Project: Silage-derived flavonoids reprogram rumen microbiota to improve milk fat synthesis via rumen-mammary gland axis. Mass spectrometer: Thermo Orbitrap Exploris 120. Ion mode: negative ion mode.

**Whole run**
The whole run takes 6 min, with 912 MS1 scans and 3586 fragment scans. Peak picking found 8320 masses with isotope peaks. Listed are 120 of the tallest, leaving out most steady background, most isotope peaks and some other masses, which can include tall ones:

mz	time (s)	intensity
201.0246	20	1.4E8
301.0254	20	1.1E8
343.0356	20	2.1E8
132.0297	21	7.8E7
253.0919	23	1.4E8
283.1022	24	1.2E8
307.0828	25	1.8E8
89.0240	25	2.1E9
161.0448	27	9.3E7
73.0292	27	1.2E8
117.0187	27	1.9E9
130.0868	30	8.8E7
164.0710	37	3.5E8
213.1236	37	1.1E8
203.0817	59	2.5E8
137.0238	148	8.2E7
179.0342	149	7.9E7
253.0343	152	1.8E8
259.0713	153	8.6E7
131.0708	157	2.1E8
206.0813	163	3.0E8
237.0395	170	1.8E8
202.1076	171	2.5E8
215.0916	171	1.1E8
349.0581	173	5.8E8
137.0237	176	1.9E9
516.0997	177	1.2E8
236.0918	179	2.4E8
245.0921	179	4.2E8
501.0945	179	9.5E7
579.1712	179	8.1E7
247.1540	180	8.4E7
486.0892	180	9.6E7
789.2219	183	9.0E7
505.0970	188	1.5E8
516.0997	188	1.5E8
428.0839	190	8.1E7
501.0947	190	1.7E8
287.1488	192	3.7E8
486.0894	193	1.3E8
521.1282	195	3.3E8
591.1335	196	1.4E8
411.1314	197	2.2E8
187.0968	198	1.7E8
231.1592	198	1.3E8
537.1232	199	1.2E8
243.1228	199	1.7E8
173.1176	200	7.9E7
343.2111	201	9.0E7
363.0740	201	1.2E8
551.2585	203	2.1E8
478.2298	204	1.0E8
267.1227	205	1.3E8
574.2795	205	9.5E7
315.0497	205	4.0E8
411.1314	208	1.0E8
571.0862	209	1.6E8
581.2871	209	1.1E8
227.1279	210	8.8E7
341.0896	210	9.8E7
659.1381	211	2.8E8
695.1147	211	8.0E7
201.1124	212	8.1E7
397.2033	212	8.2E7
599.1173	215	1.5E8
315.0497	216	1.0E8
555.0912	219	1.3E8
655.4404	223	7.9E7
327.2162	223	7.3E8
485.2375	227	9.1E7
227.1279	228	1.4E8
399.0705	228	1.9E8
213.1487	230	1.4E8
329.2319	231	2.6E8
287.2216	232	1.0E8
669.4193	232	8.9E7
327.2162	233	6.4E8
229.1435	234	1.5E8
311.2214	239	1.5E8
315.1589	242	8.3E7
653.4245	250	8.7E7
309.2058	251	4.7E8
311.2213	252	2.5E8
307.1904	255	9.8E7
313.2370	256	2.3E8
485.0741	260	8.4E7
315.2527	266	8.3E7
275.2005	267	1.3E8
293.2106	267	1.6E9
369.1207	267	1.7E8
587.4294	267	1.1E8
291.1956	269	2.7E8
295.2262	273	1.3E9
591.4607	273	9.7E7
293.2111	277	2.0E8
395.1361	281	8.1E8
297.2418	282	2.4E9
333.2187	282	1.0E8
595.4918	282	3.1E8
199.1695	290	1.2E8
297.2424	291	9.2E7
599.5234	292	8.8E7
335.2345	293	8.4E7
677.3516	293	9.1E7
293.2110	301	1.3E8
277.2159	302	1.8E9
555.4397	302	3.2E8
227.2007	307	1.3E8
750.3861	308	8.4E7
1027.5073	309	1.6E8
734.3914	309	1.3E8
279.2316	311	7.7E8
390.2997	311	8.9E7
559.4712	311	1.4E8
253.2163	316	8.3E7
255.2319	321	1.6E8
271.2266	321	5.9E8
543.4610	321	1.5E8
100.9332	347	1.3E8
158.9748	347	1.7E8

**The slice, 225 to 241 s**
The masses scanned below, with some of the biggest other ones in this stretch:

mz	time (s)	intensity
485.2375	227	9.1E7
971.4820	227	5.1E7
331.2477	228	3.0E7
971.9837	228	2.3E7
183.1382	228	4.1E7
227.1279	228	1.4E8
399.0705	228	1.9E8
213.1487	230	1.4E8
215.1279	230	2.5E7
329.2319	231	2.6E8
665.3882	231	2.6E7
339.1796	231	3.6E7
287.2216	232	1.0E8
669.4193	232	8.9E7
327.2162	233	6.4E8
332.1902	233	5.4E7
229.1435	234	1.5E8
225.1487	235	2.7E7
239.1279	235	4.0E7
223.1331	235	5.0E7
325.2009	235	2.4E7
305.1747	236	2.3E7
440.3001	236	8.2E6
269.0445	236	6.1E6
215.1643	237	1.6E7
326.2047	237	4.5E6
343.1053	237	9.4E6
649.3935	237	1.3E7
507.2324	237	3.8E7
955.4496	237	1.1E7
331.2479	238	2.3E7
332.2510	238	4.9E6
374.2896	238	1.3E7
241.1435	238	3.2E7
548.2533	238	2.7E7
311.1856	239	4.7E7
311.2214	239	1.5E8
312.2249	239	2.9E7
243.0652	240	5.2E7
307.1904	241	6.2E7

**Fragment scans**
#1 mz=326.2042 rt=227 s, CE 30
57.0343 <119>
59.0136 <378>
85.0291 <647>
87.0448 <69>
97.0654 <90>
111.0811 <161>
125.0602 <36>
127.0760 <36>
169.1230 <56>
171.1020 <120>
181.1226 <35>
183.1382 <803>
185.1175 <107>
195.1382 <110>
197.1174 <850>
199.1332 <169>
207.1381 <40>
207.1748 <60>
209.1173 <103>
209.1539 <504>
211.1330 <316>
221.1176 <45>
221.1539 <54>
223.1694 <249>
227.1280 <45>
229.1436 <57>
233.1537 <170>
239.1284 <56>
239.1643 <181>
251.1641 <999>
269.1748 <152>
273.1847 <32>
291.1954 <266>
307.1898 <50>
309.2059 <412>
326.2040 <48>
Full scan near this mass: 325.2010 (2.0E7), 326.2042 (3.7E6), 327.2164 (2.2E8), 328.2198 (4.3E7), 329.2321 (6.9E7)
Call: C18H29O5-; most likely C18H30O5 as [M-H]-. No structure assigned. The selected precursor is its M+1 isotope peak.

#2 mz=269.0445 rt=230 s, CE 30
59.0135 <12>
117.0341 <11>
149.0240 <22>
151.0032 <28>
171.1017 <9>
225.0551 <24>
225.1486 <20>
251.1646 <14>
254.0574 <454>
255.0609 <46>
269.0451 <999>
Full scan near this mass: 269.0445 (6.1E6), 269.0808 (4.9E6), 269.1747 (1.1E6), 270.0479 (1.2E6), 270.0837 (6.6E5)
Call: Ion formula C15H9O5-; adduct and structure open. The spectrum may be mixed.

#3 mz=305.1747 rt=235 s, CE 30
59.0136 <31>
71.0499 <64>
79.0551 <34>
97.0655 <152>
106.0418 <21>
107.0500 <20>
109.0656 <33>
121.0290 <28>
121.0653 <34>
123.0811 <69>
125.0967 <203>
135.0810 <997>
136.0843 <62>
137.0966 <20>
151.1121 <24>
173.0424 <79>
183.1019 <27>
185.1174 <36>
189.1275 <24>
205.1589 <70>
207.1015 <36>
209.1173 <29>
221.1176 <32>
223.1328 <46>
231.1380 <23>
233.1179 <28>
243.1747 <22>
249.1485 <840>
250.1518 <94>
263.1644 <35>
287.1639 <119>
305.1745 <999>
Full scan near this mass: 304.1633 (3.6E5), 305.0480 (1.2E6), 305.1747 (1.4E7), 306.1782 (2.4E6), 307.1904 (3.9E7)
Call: Ion formula C18H25O4-; adduct and structure open.
Peak assignments:
  71.0499 C4H7O-
  97.0655 C6H9O-
  123.0811 C8H11O-
  125.0967 C8H13O-
  135.0810 C9H11O-
  205.1589 C14H21O-
  223.1328 C13H19O3-
  249.1485 C15H21O3-
  287.1639 C18H23O3-
  305.1745 C18H25O4- precursor

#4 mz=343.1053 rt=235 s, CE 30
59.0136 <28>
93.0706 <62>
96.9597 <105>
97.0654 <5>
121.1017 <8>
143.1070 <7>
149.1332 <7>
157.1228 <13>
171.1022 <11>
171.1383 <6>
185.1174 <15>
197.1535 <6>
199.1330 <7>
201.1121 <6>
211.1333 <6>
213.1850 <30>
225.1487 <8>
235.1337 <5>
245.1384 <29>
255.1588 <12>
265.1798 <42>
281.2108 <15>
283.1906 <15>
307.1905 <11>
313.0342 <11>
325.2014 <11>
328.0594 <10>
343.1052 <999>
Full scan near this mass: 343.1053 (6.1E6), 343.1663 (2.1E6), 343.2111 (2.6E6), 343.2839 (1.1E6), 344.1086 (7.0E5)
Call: Small ions: 171.1383 C10H19O2-, 171.1022 C9H15O3-, 157.1228 C9H17O2-, 149.1332 C11H17-, 143.1070 C8H15O2-, 121.1017 C9H13-, 93.0706 C7H9-, 59.0136 C2H3O2-. The spectrum may be mixed.

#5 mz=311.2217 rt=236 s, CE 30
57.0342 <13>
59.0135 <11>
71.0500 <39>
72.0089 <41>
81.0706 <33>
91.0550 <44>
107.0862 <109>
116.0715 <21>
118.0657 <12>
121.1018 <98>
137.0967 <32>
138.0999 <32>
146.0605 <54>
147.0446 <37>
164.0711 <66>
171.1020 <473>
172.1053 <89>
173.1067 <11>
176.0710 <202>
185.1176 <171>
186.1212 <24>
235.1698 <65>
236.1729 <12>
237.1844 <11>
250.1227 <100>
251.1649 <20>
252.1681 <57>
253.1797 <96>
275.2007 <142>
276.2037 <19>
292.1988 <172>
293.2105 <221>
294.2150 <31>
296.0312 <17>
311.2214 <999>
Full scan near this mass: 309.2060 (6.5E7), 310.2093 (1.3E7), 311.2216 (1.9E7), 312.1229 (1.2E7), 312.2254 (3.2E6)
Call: Ion formula C18H31O4-; adduct and structure open.
Peak assignments:
  71.0500 C4H7O-
  81.0706 C6H9-
  91.0550 C7H7-
  107.0862 C8H11-
  121.1018 C9H13-
  137.0967 C9H13O-
  147.0446 C9H7O2-
  171.1020 C9H15O3-
  185.1176 C10H17O3-
  235.1698 C15H23O2-
  251.1649 C15H23O3-
  253.1797 C15H25O3-
  275.2007 C18H27O2-
  293.2105 C18H29O3-
  311.2214 C18H31O4- precursor

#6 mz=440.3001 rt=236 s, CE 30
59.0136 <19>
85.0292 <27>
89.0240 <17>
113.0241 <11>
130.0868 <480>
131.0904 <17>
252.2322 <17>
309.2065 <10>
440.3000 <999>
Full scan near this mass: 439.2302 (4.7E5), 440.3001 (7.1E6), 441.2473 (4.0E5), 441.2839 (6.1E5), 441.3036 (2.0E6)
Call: C24H42NO6-; most likely C24H43NO6 as [M-H]-. No structure assigned. Class: Carboxylic acids and derivatives.
Peak assignments:
  85.0292 C4H5O2-
  130.0868 C6H12NO2-
  440.3000 C24H42NO6- precursor

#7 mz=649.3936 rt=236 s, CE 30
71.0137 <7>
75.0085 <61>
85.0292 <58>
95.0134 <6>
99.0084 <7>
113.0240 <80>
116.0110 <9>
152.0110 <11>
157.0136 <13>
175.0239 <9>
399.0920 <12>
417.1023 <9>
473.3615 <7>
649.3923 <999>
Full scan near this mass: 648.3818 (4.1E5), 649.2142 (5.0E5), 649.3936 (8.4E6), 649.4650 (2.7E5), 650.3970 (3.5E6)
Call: C36H57O10-; most likely C36H58O10 as [M-H]-. No structure assigned. Class: Prenol lipids.
Peak assignments:
  71.0137 C3H3O2-
  75.0085 C2H3O3-
  85.0292 C4H5O2-
  95.0134 C5H3O2-
  99.0084 C4H3O3-
  113.0240 C5H5O3-
  152.0110 C7H4O4-•
  157.0136 C6H5O5-
  175.0239 C6H7O6-
  473.3615 C30H49O4-
  649.3923 C36H57O10- precursor
Chance of each structure for C36H58O10 [M-H]-:
  soyasapogenol A 3-O-beta-glucuronide, CC1(C)CC2C3=CCC4C5(C)CCC(OC6OC(C(=O)O)C(O)C(O)C6O)C(C)(CO)C5CCC4(C)C3(C)CCC2(C)C(O)C1O (0.24)
  CC1(C)CCC2(CO)C(O)CC3(C)C(=CCC4C5(C)CCC(OC6OC(C(=O)O)C(O)C(O)C6O)C(C)(CO)C5CCC43C)C2C1 (0.05)
  other (0.71)

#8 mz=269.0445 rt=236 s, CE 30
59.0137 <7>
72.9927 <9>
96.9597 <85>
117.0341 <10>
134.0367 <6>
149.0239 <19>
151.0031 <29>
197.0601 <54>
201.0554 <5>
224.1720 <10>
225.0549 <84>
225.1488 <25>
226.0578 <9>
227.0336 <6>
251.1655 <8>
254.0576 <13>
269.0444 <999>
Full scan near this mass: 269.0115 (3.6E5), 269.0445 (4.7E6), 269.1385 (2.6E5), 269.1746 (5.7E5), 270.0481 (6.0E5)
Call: Ion formula C15H9O5-; adduct and structure open. Class: Flavonoids.
Peak assignments:
  72.9927 C2HO3-
  117.0341 C8H5O-
  149.0239 C8H5O3-
  197.0601 C13H9O2-
  225.0549 C14H9O3-
  227.0336 C13H7O4-
  269.0444 C15H9O5- precursor

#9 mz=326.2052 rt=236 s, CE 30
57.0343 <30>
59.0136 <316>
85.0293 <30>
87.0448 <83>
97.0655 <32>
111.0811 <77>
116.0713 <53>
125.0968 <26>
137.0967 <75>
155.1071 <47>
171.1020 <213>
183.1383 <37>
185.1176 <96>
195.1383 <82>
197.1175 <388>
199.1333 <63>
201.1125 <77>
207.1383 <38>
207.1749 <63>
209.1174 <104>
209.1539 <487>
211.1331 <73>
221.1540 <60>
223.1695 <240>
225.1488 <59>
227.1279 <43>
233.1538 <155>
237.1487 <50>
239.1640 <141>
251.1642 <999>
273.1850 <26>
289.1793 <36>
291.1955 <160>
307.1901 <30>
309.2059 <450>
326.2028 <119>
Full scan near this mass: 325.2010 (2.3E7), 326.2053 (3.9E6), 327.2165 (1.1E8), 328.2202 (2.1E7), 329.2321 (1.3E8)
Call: Small ions: 171.1020 C9H15O3-, 116.0713 C5H10NO2-, 111.0811 C7H11O-, 87.0448 C4H7O2-, 59.0136 C2H3O2-.

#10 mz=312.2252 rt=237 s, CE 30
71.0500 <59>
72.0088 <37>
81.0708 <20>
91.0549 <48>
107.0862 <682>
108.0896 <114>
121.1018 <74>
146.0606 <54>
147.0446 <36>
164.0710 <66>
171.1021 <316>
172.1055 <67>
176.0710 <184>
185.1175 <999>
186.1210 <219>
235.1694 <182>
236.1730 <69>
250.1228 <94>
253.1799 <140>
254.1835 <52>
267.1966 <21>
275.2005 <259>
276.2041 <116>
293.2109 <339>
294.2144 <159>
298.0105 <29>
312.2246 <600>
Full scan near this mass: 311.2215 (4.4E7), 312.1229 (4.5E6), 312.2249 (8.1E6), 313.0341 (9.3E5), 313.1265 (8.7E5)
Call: C18H31O4-; most likely C18H32O4 as [M-H]-. No structure assigned. The selected precursor is its M+1 isotope peak.

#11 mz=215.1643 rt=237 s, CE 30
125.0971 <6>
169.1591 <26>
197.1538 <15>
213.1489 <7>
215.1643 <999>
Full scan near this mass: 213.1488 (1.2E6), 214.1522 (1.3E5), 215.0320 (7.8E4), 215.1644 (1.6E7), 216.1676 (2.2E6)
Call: Ion formula C12H23O3-; adduct and structure open.
Peak assignments:
  125.0971 C8H13O-
  169.1591 C11H21O-
  197.1538 C12H21O2-
  215.1643 C12H23O3- precursor

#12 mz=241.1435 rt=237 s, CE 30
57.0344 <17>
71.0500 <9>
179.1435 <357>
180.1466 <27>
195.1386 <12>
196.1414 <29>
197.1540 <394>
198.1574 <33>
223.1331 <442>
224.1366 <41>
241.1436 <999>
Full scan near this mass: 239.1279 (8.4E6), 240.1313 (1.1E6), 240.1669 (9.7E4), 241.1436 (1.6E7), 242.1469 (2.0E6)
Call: Ion formula C13H21O4-; adduct and structure open. Class: Fatty Acyls.
Peak assignments:
  179.1435 C12H19O-
  197.1540 C12H21O2-
  223.1331 C13H19O3-
  241.1436 C13H21O4- precursor

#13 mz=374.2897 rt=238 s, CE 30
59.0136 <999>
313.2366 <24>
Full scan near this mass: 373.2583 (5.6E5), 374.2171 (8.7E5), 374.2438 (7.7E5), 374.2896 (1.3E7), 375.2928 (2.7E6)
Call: Ion formula C20H40NO5-; adduct and structure open.
Peak assignments:
  59.0136 C2H3O2-

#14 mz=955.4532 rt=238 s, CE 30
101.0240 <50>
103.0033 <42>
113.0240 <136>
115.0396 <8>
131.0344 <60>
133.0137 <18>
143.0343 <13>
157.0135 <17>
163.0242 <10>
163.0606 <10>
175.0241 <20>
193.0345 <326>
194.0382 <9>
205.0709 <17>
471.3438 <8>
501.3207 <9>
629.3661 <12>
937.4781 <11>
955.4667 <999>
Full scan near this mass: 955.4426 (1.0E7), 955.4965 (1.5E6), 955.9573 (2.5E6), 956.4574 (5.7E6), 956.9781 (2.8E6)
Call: Small ions: 157.0135 C6H5O5-, 131.0344 C5H7O4-, 113.0240 C5H5O3-, 103.0033 C3H3O4-, 101.0240 C4H5O3-. Commonly read as 113.0240 (hexuronic acid or hexose fragment), though other structures fit.

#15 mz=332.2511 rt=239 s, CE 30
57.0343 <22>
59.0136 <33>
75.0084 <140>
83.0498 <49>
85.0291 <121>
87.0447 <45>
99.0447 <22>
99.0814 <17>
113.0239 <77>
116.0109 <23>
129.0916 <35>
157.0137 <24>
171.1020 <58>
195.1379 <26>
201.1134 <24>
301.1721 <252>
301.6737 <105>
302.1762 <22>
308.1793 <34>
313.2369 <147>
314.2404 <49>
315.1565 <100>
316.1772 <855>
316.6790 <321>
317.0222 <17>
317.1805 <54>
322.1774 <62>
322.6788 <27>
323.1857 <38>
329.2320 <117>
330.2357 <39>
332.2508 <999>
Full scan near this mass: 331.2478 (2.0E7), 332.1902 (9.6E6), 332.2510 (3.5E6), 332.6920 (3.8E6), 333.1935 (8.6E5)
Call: Ion formula C18H35O5-; adduct and structure open. The selected precursor is its M+1 isotope peak. The spectrum may be mixed.

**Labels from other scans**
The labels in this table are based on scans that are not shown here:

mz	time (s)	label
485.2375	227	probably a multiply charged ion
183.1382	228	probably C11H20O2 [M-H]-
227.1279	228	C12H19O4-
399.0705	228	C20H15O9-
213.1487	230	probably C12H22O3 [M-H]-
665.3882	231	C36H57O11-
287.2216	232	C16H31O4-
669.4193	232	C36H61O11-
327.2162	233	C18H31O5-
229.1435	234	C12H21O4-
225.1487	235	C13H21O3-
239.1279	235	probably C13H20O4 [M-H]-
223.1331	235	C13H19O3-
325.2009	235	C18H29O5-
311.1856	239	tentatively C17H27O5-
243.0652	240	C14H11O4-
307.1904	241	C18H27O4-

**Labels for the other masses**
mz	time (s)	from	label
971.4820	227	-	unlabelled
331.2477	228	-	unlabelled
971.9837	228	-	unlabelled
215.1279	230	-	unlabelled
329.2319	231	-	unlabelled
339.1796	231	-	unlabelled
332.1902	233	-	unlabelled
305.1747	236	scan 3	C18H25O4-
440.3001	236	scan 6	probably C24H43NO6 [M-H]-
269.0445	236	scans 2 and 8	probably C15H9O5- (the spectrum may be mixed)
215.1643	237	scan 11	C12H23O3-
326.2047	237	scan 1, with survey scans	probably an isotope peak of 325.2009
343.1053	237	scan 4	unlabelled
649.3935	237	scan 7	probably C36H58O10 [M-H]-
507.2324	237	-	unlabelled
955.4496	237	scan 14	unlabelled
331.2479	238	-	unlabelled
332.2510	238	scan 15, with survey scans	probably an isotope peak of 331.2479
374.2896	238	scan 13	C20H40NO5-
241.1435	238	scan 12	C13H21O4-
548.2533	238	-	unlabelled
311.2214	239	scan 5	C18H31O4-
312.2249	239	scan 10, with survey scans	probably an isotope peak of 311.2214